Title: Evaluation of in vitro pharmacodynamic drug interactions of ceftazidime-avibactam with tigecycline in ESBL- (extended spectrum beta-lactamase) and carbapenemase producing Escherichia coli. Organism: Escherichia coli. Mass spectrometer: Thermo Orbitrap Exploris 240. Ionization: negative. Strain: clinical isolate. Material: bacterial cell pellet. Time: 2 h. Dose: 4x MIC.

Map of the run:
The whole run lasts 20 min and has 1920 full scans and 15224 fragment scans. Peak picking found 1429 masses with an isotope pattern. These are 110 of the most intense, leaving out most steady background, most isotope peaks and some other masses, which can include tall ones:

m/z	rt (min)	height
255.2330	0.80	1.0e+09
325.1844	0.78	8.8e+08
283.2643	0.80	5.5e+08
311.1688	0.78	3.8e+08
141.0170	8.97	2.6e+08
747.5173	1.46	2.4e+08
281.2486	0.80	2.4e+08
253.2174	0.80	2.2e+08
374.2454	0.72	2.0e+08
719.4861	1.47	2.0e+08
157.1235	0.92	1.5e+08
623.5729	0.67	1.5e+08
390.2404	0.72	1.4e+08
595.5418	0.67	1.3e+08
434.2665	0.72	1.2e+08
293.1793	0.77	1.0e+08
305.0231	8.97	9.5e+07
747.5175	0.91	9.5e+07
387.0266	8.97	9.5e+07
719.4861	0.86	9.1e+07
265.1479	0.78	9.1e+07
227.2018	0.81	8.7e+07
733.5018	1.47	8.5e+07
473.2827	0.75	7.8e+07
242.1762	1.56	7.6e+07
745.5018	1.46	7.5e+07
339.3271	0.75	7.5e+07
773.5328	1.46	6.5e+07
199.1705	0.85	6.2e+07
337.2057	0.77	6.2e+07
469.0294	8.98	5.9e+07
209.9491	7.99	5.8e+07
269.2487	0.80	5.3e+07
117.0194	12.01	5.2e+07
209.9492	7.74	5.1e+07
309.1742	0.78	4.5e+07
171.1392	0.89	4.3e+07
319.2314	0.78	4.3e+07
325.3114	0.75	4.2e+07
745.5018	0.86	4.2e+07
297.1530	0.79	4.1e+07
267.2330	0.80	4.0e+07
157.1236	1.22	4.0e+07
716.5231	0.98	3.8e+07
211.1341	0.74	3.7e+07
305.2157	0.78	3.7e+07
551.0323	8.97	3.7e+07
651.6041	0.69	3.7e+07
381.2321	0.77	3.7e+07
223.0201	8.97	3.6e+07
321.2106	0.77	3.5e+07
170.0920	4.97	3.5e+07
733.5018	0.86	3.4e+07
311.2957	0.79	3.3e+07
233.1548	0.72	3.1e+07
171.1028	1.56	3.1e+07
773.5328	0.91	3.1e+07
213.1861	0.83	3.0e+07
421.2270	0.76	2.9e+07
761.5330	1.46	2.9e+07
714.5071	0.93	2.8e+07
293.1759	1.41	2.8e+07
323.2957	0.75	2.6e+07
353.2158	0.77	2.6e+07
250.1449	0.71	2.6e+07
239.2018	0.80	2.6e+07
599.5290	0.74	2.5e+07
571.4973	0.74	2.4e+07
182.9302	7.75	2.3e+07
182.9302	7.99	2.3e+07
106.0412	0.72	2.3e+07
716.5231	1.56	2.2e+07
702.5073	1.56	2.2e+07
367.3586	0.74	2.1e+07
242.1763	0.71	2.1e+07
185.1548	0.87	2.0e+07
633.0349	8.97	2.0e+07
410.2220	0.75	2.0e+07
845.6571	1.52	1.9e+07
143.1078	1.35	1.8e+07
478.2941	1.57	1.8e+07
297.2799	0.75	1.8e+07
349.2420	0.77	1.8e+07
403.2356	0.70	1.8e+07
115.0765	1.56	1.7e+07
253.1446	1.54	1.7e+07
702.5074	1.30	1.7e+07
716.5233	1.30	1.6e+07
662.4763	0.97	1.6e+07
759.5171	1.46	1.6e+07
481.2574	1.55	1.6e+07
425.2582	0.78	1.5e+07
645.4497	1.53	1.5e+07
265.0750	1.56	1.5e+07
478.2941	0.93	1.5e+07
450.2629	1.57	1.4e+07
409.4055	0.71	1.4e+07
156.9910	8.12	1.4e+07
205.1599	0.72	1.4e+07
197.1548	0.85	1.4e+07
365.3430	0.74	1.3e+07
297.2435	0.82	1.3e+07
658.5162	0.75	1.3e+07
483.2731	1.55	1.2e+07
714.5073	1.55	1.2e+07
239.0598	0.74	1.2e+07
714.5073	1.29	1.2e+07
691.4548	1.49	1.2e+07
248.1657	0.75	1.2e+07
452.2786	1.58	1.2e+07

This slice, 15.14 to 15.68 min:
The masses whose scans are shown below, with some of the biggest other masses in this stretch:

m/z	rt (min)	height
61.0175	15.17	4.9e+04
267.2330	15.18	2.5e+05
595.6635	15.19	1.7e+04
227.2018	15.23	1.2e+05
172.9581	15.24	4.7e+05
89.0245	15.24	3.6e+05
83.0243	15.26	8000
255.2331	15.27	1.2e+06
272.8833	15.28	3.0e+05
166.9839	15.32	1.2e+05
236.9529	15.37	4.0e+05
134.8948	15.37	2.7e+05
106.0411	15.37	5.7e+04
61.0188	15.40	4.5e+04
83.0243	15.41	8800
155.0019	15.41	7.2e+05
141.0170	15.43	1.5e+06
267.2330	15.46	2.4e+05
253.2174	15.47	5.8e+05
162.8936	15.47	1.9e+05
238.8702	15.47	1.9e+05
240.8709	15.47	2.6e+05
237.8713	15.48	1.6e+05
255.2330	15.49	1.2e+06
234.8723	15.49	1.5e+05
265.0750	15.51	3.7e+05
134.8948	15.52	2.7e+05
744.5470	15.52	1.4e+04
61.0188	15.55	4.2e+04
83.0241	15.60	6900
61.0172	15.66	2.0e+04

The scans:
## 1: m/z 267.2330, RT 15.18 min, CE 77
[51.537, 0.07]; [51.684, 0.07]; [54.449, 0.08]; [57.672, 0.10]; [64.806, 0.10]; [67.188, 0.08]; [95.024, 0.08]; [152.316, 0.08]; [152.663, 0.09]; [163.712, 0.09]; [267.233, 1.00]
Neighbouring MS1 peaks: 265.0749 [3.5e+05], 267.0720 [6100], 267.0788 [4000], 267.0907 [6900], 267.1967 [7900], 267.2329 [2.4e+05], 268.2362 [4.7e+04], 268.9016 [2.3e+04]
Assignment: Ion formula probably C17H31O2-. A better scan would help confirm this.

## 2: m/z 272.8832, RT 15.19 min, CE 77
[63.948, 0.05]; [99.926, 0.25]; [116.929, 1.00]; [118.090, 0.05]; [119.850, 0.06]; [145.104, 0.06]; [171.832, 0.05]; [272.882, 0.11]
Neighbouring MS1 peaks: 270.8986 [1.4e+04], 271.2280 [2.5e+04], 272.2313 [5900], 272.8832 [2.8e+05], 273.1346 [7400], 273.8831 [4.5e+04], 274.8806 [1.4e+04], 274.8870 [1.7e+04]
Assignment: Likely inorganic or metal-containing ion. Estimated probability 0.65.

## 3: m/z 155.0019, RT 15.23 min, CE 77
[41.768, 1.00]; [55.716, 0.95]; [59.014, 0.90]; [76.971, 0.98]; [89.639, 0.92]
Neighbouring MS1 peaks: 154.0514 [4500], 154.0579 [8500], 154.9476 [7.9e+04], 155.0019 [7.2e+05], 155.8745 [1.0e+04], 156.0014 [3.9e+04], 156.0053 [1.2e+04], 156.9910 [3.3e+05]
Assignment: Ion formula probably C3H7O5S-.

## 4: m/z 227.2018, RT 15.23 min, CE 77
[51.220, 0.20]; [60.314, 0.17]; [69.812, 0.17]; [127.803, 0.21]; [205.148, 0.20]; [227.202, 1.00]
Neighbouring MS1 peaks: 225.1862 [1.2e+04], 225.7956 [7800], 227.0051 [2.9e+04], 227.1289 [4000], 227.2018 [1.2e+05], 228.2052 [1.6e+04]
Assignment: Ion formula C14H27O2-; adduct and structure open. A better scan would help confirm this.

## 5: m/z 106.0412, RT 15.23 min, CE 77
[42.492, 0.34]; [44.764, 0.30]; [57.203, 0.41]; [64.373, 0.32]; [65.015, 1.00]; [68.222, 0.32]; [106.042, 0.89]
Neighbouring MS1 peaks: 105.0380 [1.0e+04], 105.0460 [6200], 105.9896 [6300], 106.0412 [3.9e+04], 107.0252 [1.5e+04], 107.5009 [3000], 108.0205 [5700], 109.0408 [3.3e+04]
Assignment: Ion formula C5H4N3-; adduct and structure open. A better scan would help confirm this.

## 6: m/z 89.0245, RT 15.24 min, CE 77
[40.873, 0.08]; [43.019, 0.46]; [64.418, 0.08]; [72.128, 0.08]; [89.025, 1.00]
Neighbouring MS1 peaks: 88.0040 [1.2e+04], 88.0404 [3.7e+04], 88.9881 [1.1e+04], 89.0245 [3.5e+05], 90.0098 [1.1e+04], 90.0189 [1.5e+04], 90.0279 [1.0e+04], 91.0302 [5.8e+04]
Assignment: Ion formula C3H5O3-; adduct and structure open. A better scan would help confirm this. Estimated probability 0.98.
Assigned peaks:
- 43.019 C2H3O- loss of CH2O2
- 89.025 C3H5O3- precursor

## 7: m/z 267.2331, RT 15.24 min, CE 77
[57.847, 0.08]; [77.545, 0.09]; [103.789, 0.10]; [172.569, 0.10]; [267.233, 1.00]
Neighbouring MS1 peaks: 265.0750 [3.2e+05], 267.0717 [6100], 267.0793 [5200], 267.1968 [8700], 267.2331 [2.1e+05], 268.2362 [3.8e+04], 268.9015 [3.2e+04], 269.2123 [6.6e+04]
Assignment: Ion formula probably C17H31O2-. A better scan would help confirm this.

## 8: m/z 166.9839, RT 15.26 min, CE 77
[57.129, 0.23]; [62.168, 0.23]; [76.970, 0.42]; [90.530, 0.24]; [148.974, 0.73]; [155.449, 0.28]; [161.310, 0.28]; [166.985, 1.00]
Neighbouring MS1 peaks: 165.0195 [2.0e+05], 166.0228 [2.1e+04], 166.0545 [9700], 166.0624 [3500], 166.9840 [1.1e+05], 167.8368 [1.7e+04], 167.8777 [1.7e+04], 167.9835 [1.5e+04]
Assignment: Likely inorganic or metal-containing ion. Estimated probability 0.80.

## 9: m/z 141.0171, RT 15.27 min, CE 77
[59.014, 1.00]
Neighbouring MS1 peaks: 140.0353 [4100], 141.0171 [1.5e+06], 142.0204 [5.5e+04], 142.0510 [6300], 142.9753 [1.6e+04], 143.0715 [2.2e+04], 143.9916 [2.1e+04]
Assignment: Reads as salt cluster ion (C4H6O4Na-). A better scan would help confirm this. Estimated probability 0.95.

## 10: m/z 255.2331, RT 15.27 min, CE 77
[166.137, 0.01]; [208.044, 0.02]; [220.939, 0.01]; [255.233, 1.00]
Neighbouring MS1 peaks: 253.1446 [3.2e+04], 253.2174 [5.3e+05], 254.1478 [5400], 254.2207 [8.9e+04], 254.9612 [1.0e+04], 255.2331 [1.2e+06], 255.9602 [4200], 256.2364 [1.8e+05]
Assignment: Ion formula probably C16H31O2-. Possibly formed in the source.

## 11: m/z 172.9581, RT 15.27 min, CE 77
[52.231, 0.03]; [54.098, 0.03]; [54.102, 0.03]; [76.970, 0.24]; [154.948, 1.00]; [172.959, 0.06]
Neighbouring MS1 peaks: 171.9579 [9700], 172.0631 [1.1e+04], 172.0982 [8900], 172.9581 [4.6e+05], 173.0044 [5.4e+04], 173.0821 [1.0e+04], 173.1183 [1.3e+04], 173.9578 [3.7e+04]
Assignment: Ion formula probably C2H5O5S2-. A better scan would help confirm this. Estimated probability 0.86.
Assigned peaks:
- 76.970 CHO2S- loss of CH4O3S
- 154.948 C2H3O4S2- loss of H2O
- 172.959 C2H5O5S2- precursor

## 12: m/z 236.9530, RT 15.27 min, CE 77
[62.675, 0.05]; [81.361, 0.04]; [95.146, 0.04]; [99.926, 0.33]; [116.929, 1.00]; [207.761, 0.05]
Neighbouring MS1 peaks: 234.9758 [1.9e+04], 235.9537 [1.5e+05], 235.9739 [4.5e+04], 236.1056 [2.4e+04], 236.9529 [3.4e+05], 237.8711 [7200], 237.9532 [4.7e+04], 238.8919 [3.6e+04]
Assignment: Likely inorganic or metal-containing ion. A better scan would help confirm this. Estimated probability 0.78.

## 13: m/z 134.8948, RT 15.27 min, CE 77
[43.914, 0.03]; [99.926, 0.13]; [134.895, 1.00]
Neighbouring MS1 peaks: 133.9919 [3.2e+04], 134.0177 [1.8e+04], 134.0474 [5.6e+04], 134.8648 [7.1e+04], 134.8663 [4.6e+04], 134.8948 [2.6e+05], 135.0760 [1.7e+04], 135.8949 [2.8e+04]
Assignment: Likely inorganic or metal-containing ion. A better scan would help confirm this. Estimated probability 0.78.

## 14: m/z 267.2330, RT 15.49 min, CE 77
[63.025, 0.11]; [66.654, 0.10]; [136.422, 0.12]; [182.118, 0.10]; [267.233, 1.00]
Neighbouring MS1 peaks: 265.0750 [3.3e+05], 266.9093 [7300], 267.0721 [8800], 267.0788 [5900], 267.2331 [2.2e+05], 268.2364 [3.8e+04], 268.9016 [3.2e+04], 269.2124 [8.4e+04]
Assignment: Ion formula probably C17H31O2-. A better scan would help confirm this.

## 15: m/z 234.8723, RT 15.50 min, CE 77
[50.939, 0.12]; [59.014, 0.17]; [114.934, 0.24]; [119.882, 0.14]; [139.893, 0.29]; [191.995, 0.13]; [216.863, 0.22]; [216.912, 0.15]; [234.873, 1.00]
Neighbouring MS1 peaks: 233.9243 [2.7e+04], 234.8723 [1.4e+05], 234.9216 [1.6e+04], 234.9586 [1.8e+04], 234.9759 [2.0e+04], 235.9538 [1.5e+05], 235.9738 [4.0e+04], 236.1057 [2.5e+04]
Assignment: Likely inorganic or metal-containing ion. Estimated probability 0.80.

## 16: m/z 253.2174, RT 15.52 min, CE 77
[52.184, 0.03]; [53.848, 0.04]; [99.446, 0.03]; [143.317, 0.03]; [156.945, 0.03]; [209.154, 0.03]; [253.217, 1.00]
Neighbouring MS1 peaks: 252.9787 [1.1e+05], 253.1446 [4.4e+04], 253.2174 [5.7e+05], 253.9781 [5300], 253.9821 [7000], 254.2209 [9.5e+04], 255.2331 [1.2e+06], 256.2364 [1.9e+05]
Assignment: Ion formula C16H29O2-; adduct and structure open. A better scan would help confirm this.

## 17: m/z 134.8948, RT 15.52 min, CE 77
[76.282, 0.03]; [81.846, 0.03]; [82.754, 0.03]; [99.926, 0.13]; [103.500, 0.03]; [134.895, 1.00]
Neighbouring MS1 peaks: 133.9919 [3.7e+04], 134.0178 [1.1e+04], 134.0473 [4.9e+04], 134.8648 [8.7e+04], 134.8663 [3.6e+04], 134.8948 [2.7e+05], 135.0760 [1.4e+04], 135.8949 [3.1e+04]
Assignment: Likely inorganic or metal-containing ion. A better scan would help confirm this. Estimated probability 0.78.

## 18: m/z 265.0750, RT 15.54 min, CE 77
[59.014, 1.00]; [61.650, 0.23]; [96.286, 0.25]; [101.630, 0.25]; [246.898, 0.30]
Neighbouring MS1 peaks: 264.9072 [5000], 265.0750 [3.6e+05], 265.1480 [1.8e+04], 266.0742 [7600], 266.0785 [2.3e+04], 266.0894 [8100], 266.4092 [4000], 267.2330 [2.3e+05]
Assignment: Ion formula C10H17O6S-; adduct and structure open. A better scan would help confirm this.

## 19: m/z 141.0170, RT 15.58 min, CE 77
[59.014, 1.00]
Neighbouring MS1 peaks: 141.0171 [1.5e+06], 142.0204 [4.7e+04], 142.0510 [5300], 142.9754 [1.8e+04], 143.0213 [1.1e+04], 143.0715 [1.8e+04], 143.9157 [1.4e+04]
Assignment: Ion formula probably C4H6NaO4-. This ion alone may not settle the call. Estimated probability 0.74.
Assigned peaks:
- 59.014 C2H3O2- loss of C2H3NaO2

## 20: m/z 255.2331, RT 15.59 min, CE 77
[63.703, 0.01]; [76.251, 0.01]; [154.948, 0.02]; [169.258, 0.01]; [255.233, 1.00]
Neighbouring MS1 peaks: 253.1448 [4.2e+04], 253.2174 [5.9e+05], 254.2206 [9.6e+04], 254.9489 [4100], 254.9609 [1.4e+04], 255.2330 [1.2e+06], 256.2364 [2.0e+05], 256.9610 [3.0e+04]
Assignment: Ion formula C16H31O2-; adduct and structure open. A better scan would help confirm this.

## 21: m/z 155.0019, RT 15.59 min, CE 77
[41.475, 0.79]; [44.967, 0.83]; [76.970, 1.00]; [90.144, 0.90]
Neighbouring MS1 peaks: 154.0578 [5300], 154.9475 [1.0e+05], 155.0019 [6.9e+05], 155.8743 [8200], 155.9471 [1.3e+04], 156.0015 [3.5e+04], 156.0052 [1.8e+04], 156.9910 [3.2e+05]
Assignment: Ion formula probably C3H7O5S-. A better scan would help confirm this.

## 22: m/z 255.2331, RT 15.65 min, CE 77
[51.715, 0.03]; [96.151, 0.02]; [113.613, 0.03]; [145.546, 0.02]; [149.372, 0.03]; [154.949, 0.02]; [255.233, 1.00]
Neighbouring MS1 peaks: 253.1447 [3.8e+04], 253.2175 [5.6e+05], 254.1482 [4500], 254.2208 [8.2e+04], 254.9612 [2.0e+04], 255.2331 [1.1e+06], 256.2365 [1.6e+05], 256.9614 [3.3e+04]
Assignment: Ion formula C16H31O2-; adduct and structure open. A better scan would help confirm this.

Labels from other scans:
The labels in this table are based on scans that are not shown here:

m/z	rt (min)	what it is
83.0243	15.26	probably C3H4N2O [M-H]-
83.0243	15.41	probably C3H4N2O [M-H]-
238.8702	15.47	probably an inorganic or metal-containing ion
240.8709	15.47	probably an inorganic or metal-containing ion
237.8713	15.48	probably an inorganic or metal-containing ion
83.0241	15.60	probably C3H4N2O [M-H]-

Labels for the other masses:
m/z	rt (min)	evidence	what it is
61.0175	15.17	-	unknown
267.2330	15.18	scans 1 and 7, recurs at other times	tentatively C17H31O2- (perhaps background, or a peak's tail)
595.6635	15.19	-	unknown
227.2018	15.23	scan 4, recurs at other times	probably C14H27O2- (perhaps background, or a peak's tail)
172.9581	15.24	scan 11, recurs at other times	tentatively C2H5O5S2- (perhaps background, or a peak's tail)
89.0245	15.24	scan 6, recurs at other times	probably C3H5O3- (perhaps background, or a peak's tail)
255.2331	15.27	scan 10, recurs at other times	tentatively C16H31O2- (perhaps background, or a peak's tail)
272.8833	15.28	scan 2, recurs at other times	probably an inorganic or metal-containing ion (perhaps background, or a peak's tail)
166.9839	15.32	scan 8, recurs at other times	probably an inorganic or metal-containing ion (perhaps background, or a peak's tail)
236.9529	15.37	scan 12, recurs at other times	probably an inorganic or metal-containing ion (perhaps background, or a peak's tail)
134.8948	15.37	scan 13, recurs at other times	probably an inorganic or metal-containing ion (perhaps background, or a peak's tail)
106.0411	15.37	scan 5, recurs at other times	probably C5H4N3- (perhaps background, or a peak's tail)
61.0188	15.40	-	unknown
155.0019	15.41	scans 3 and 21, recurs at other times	tentatively C3H7O5S- (perhaps background, or a peak's tail)
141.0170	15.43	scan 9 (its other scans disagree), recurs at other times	probably a salt cluster ion (perhaps background, or a peak's tail)
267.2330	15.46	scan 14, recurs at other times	tentatively C17H31O2- (perhaps background, or a peak's tail)
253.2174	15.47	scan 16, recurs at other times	probably C16H29O2- (perhaps background, or a peak's tail)
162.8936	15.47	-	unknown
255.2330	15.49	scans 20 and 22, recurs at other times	probably C16H31O2- (perhaps background, or a peak's tail)
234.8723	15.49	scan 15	probably an inorganic or metal-containing ion
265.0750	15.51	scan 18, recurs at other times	probably C10H17O6S- (perhaps background, or a peak's tail)
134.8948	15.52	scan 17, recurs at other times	probably an inorganic or metal-containing ion (perhaps background, or a peak's tail)
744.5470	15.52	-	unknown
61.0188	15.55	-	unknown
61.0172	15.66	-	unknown